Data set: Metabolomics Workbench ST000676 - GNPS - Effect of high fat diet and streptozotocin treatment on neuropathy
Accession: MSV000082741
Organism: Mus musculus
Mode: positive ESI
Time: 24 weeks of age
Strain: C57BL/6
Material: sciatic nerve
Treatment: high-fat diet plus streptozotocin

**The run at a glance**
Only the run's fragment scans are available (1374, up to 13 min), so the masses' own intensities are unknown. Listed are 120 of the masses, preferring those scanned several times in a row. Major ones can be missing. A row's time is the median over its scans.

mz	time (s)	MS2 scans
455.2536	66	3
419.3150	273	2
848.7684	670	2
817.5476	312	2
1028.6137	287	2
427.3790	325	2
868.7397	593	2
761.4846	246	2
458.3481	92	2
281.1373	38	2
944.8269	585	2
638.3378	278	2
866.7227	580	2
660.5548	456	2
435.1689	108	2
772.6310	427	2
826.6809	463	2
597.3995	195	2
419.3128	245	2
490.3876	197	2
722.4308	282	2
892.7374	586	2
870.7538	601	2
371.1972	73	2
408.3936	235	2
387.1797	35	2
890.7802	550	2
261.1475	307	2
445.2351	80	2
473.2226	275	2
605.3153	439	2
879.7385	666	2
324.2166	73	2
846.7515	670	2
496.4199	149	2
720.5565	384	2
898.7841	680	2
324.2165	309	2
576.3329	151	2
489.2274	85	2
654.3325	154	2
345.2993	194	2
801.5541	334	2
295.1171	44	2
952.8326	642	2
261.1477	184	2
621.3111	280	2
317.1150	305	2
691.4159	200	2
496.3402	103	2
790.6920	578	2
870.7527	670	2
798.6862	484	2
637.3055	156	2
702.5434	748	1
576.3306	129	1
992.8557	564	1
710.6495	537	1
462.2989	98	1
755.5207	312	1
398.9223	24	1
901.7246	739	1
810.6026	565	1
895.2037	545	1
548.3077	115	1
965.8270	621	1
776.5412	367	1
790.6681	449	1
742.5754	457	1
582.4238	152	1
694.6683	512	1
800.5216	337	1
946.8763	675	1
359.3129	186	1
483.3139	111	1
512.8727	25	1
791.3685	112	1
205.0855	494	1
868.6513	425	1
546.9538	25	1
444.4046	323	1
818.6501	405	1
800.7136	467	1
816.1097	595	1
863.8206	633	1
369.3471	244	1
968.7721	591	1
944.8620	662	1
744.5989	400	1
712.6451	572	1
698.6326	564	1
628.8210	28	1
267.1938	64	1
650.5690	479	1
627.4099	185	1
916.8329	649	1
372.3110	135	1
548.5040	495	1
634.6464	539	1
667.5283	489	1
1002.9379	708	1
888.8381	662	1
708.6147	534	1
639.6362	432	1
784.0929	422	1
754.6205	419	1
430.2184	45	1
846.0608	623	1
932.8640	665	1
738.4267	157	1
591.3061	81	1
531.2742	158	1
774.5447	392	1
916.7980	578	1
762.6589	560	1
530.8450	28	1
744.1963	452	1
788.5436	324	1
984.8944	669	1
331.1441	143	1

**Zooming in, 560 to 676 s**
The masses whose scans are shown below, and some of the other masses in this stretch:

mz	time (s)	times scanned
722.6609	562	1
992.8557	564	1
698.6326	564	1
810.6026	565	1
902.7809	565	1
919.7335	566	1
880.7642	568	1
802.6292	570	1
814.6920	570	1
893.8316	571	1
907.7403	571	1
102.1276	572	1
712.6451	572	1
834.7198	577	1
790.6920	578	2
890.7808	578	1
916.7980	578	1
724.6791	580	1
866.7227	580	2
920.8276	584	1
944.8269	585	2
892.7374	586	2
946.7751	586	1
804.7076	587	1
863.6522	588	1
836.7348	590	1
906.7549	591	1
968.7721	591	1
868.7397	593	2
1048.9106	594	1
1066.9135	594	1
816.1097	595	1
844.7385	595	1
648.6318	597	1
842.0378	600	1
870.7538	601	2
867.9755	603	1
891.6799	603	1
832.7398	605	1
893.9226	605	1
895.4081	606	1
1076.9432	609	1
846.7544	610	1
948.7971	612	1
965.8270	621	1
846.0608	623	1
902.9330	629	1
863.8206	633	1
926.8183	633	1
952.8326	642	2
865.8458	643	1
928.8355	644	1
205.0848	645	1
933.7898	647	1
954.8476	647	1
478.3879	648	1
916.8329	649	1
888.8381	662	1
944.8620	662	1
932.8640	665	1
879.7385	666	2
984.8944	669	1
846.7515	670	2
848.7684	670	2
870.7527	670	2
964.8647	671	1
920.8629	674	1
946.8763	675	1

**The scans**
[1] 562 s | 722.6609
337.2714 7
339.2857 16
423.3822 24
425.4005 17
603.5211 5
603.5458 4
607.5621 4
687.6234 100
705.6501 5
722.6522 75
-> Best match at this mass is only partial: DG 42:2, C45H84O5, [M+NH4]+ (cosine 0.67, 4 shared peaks). No confident formula. Losses from the precursor: H2O + NH3 to 687.6234.

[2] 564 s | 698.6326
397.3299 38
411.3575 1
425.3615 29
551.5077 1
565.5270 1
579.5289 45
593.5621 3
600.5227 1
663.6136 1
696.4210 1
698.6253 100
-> Best ion formula, uncertain: C42H84NO6+.
Peaks: 397.3299 C24H45O4+ | 425.3615 C26H49O4+ | 579.5289 C37H71O4+ | 698.6253 precursor

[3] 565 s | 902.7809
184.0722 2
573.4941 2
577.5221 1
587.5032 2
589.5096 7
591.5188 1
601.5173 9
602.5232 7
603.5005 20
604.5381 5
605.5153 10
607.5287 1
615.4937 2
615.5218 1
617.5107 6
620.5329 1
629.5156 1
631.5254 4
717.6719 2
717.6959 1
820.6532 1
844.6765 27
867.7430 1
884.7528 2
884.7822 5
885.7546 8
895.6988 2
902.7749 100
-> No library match. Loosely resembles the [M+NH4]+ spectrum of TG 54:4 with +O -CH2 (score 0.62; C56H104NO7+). No confident formula. Losses from the precursor: NH3 to 885.7546.

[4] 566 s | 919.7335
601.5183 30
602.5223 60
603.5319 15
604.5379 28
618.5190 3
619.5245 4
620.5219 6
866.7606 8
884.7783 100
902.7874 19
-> The ion is C57H100NaO7+. Class: Glycerolipids. This ion alone may not settle the call.

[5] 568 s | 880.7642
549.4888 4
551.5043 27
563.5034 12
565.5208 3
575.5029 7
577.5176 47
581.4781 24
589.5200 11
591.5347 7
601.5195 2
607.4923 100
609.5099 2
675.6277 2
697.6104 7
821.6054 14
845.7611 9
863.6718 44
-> Best ion formula, uncertain: C53H102NO8+.
Peaks: 551.5043 C35H67O4+ | 563.5034 C36H67O4+ | 575.5029 C37H67O4+ | 577.5176 C37H69O4+ | 581.4781 C35H65O6+ | 589.5200 C38H69O4+ | 591.5347 C38H71O4+ | 607.4923 C37H67O6+

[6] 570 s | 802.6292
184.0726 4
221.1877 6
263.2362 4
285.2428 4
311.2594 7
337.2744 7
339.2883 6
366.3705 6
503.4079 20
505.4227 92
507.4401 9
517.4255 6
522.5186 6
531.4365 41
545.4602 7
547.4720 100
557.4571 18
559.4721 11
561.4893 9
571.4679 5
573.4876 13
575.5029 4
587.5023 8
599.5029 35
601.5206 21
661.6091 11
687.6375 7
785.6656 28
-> Probably PE 40:1, C45H88NO8P, as [M+H]+. A better scan would help confirm this.
Peaks: 184.0726 C5H15NO4P+ | 221.1877 C15H25O+ | 263.2362 C18H31O+ | 285.2428 C17H33O3+ | 337.2744 C21H37O3+ | 339.2883 C21H39O3+ | 366.3705 C24H48NO+ | 505.4227 C32H57O4+ | 507.4401 C32H59O4+ | 547.4720 C35H63O4+ | 561.4893 C36H65O4+ | 575.5029 C37H67O4+ | 661.6091 C43H81O4+ | 687.6375 C42H88O4P+

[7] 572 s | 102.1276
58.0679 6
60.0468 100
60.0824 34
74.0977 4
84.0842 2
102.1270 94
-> Best ion formula, uncertain: C6H16N+. Some main peaks are unassigned, so the spectrum may be mixed.

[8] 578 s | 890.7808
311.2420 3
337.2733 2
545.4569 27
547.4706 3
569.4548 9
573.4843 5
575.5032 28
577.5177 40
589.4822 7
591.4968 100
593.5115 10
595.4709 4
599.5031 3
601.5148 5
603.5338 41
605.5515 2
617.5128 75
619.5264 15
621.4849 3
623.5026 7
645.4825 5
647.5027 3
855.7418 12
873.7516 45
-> Best ion formula, uncertain: C55H104NO7+.
Peaks: 545.4569 C35H61O4+ | 573.4843 C37H65O4+ | 575.5032 C37H67O4+ | 577.5177 C37H69O4+ | 589.4822 C37H65O5+ | 591.4968 C37H67O5+ | 593.5115 C37H69O5+ | 601.5148 C39H69O4+ | 603.5338 C39H71O4+ | 617.5128 C39H69O5+ | 619.5264 C39H71O5+ | 855.7418 C55H99O6+ (H2O + NH3 lost) | 873.7516 C55H101O7+ (NH3 lost)

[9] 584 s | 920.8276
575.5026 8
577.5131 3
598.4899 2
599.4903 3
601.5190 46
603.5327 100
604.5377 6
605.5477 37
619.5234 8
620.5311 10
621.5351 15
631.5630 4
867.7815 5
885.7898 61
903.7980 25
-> Best ion formula, uncertain: C57H110NO7+.
Peaks: 575.5026 C37H67O4+ | 603.5327 C39H71O4+ | 605.5477 C39H73O4+ | 619.5234 C39H71O5+ | 620.5311 C39H72O5+• | 621.5351 C38H71NO5+• | 867.7815 C57H103O5+ (2 H2O + NH3 lost) | 885.7898 C57H105O6+ (H2O + NH3 lost) | 903.7980 C57H107O7+ (NH3 lost)

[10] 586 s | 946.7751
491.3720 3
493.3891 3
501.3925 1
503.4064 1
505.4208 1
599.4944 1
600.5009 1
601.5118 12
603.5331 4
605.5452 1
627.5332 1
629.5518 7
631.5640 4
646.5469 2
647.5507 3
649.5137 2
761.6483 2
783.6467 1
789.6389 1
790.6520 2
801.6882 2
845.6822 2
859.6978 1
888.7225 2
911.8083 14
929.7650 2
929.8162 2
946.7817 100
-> Best ion formula, uncertain: C61H102NO6+. The selected precursor is its M+2 isotope peak.

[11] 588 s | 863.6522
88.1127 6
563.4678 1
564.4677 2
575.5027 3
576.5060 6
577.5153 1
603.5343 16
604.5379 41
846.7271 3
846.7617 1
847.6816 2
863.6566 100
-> Best ion formula, uncertain: C53H92KO6+.
Peaks: 575.5027 C37H67O4+ | 576.5060 C37H68O4+• | 603.5343 C39H71O4+ | 604.5379 C39H72O4+• | 863.6566 precursor

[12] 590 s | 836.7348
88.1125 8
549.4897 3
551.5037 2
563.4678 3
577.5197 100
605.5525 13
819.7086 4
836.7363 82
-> Best ion formula, uncertain: C51H98NO7+.
Peaks: 577.5197 C37H69O4+ | 605.5525 C39H73O4+ | 836.7363 precursor

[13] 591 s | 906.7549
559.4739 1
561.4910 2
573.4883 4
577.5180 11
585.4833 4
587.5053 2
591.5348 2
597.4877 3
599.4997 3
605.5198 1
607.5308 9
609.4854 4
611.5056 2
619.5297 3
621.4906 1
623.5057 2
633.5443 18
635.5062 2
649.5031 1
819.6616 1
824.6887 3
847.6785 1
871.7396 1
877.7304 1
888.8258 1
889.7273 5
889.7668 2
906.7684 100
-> The ion is C58H100NO6+. Class: Glycerolipids. A better scan would help confirm this.
Peaks: 577.5180 C37H69O4+ | 585.4833 C38H65O4+ | 591.5348 C38H71O4+ | 597.4877 C39H65O4+ | 599.4997 C39H67O4+ | 609.4854 C40H65O4+ | 611.5056 C40H67O4+ | 619.5297 C39H71O5+ | 623.5057 C41H67O4+ | 633.5443 C40H73O5+ | 635.5062 C38H69NO6+• | 824.6887 C56H90NO3+ | 877.7304 C57H97O6+ (CH3N lost) | 889.7273 C58H97O6+ (NH3 lost)

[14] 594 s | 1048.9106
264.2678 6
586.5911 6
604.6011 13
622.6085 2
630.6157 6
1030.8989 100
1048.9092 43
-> Best ion formula, uncertain: C64H122NO9+. Class: Sphingolipids.
Peaks: 264.2678 C18H34N+ | 586.5911 C40H76NO+ | 604.6011 C40H78NO2+ | 630.6157 C42H80NO2+ | 1030.8989 C64H120NO8+ (H2O lost) | 1048.9092 precursor

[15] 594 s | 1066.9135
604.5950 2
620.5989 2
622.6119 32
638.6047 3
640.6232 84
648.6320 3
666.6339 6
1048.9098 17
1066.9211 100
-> Tentatively CCCCCCCCCCCC=CC(O)C(COC1OC(CO)C(O)C(O)C1OC(=O)CCCCCCCCCCCCCCC)NC(=O)C(O)CCCCCCCCCCCCCCCCCCCCCCCC or a related isomer (C64H123NO10, [M+H]+). Class: Sphingolipids.
Peaks: 622.6119 C40H80NO3+ | 640.6232 C40H82NO4+ | 666.6339 C42H84NO4+ | 1048.9098 C64H122NO9+ (H2O lost) | 1066.9211 precursor

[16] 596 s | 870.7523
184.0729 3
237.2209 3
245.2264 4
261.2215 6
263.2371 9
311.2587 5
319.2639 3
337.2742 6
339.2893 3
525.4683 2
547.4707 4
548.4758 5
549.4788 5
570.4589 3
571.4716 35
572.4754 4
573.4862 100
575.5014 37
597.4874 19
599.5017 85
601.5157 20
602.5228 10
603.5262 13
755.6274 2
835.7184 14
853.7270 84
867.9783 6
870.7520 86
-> [M+NH4]+ of TG 52:5, C55H96O6 (rule-based lipid annotation).
Peaks: 261.2215 C18H29O+ | 263.2371 C18H31O+ | 311.2587 C19H35O3+ | 337.2742 C21H37O3+ | 547.4707 C35H63O4+ | 571.4716 C37H63O4+ | 573.4862 C37H65O4+ | 575.5014 C37H67O4+ | 597.4874 C39H65O4+ | 599.5017 C39H67O4+ | 601.5157 C39H69O4+ | 835.7184 C55H95O5+ (H2O + NH3 lost) | 853.7270 C55H97O6+ (NH3 lost) | 870.7520 precursor

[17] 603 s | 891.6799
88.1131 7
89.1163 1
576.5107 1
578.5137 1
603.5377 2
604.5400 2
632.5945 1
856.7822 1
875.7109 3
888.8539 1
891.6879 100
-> Elutes with scan 16, and together they fit one molecule, C55H96O6, as [M+NH4]+ there and [M+K]+ here. So this ion is probably C55H96KO6+.

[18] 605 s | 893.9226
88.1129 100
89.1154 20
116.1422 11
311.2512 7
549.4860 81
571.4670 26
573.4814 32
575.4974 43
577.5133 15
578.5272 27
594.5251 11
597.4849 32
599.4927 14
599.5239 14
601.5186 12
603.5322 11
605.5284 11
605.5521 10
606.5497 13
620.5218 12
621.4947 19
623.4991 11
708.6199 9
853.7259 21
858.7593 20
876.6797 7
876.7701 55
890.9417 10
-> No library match. No confident formula. Low-mass fragments fit 116.1422 C7H18N+, 88.1129 C5H14N+.

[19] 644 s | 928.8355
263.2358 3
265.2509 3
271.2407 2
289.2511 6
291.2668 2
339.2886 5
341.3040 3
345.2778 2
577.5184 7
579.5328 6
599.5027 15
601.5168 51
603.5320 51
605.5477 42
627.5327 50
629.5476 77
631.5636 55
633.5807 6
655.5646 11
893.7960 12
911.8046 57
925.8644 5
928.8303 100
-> Level 3: TG 56:4 | C59H106O6 | [M+NH4]+. Sum composition; the individual chains are not resolved.
Peaks: 289.2511 C20H33O+ | 339.2886 C21H39O3+ | 577.5184 C37H69O4+ | 579.5328 C37H71O4+ | 599.5027 C39H67O4+ | 601.5168 C39H69O4+ | 603.5320 C39H71O4+ | 605.5477 C39H73O4+ | 627.5327 C41H71O4+ | 629.5476 C41H73O4+ | 631.5636 C41H75O4+ | 633.5807 C41H77O4+ | 655.5646 C43H75O4+ | 893.7960 C59H105O5+ (H2O + NH3 lost) | 911.8046 C59H107O6+ (NH3 lost) | 928.8303 precursor

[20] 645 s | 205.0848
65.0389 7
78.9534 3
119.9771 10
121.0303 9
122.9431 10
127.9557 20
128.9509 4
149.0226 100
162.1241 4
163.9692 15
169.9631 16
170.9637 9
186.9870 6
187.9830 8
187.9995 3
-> Likely Monobutyl phthalate, CCCCOC(=O)c1ccccc1C(=O)O or a close isomer (C12H14O4, [M+H-H2O]+). Class: Benzene and substituted derivatives.
Peaks: 65.0389 C5H5+ | 149.0226 C8H5O3+ (C4H8 lost)
Possible structures for C12H14O4 [M+H-H2O]+ (probability): Monobutyl phthalate, CCCCOC(=O)c1ccccc1C(=O)O: 39% | other: 61%

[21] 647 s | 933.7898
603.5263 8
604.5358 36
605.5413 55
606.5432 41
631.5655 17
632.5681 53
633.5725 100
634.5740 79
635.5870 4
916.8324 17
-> Elutes with scan 19, and together they fit one molecule, C59H106O6, as [M+NH4]+ there and [M+Na]+ here. So this ion is probably C59H106NaO6+.

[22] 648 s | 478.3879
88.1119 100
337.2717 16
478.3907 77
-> Best ion formula, uncertain: C29H52NO4+. Class: Steroids and steroid derivatives.
Peaks: 88.1119 C5H14N+ | 337.2717 C21H37O3+ | 478.3907 precursor

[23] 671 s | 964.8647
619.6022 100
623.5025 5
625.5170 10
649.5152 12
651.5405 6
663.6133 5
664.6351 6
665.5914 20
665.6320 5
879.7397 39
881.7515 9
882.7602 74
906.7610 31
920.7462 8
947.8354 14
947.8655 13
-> Best ion formula, uncertain: C63H114NO5+. A better scan would help confirm this.

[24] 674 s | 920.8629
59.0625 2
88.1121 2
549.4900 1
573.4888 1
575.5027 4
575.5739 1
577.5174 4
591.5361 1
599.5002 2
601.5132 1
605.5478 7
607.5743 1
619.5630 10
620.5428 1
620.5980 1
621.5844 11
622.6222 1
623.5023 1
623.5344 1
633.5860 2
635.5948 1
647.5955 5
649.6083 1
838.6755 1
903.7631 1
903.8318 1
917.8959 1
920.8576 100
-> The ion is C58H114NO6+. Class: Glycerolipids.
Peaks: 575.5739 C39H75O2+ | 577.5174 C37H69O4+ | 591.5361 C38H71O4+ | 605.5478 C39H73O4+ | 619.5630 C40H75O4+ | 620.5980 C40H78NO3+ | 635.5948 C41H79O4+ | 647.5955 C42H79O4+ | 649.6083 C42H81O4+ | 903.8318 C58H111O6+ (NH3 lost) | 920.8576 precursor

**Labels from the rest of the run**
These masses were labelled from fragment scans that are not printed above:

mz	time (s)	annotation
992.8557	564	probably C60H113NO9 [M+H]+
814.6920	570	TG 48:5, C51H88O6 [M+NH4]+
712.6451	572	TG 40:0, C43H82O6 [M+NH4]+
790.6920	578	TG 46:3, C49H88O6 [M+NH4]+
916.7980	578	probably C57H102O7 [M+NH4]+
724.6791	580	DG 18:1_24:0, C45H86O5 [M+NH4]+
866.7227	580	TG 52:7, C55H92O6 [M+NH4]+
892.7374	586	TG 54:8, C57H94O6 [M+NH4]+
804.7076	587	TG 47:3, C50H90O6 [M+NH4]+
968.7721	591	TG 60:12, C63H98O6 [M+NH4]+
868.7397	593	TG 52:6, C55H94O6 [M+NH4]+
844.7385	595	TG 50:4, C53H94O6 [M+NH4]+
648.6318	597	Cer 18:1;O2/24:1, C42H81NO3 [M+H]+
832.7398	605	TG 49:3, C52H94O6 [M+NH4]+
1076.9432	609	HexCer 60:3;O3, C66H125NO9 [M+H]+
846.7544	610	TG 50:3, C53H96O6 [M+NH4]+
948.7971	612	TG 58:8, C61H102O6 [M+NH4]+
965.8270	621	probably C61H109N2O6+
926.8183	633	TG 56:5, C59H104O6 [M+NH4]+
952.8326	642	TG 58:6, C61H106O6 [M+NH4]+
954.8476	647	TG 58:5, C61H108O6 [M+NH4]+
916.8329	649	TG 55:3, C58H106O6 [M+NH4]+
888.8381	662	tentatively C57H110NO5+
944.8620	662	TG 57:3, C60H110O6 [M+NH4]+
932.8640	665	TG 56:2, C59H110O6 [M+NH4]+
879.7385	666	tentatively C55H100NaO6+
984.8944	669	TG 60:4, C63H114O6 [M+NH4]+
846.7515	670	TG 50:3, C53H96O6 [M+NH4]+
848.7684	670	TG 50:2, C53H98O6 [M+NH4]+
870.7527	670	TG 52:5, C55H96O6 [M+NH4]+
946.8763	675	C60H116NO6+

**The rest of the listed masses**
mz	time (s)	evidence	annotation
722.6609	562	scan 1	unknown
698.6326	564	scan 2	tentatively C42H84NO6+
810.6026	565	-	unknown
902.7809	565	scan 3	unknown
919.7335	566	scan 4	probably C57H100NaO7+
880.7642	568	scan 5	tentatively C53H102NO8+
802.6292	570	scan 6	likely PE 40:1, C45H88NO8P [M+H]+
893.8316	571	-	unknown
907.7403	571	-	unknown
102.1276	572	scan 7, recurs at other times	tentatively C6H16N+ (the spectrum may be mixed) (perhaps background, or a peak's tail)
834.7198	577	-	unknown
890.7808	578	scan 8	tentatively C55H104NO7+
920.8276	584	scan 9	tentatively C57H110NO7+
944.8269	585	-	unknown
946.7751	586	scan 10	perhaps an isotope peak of C61H102NO6+
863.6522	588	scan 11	tentatively C53H92KO6+
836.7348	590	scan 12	tentatively C51H98NO7+
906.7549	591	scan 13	probably C58H100NO6+
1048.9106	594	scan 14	tentatively C64H122NO9+
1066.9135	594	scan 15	tentatively CCCCCCCCCCCC=CC(O)C(COC1OC(CO)C(O)C(O)C1OC(=O)CCCCCCCCCCCCCCC)NC(=O)C(O)CCCCCCCCCCCCCCCCCCCCCCCC or an isomer, C64H123NO10 [M+H]+
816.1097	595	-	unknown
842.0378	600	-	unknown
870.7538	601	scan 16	TG 52:5, C55H96O6 [M+NH4]+
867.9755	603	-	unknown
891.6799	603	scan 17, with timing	probably [M+K]+ of the molecule that gives 870.7538 (TG 52:5)
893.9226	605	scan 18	unknown
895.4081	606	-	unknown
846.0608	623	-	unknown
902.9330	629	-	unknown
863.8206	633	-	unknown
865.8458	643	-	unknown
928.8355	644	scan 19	TG 56:4, C59H106O6 [M+NH4]+
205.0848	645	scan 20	likely Monobutyl phthalate or an isomer, C12H14O4 [M+H-H2O]+, usually a lab contaminant
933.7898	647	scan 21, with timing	probably [M+Na]+ of the molecule that gives 928.8355 (TG 56:4)
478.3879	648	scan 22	tentatively C29H52NO4+
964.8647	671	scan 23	tentatively C63H114NO5+
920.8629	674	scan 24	C58H114NO6+

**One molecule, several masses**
- At 601 s, 2 masses probably come from one molecule, TG 52:5 (C55H96O6): 870.7538 [M+NH4]+ and 891.6799 [M+K]+.
- At 644 s, 2 masses probably come from one molecule, TG 56:4 (C59H106O6): 928.8355 [M+NH4]+ and 933.7898 [M+Na]+.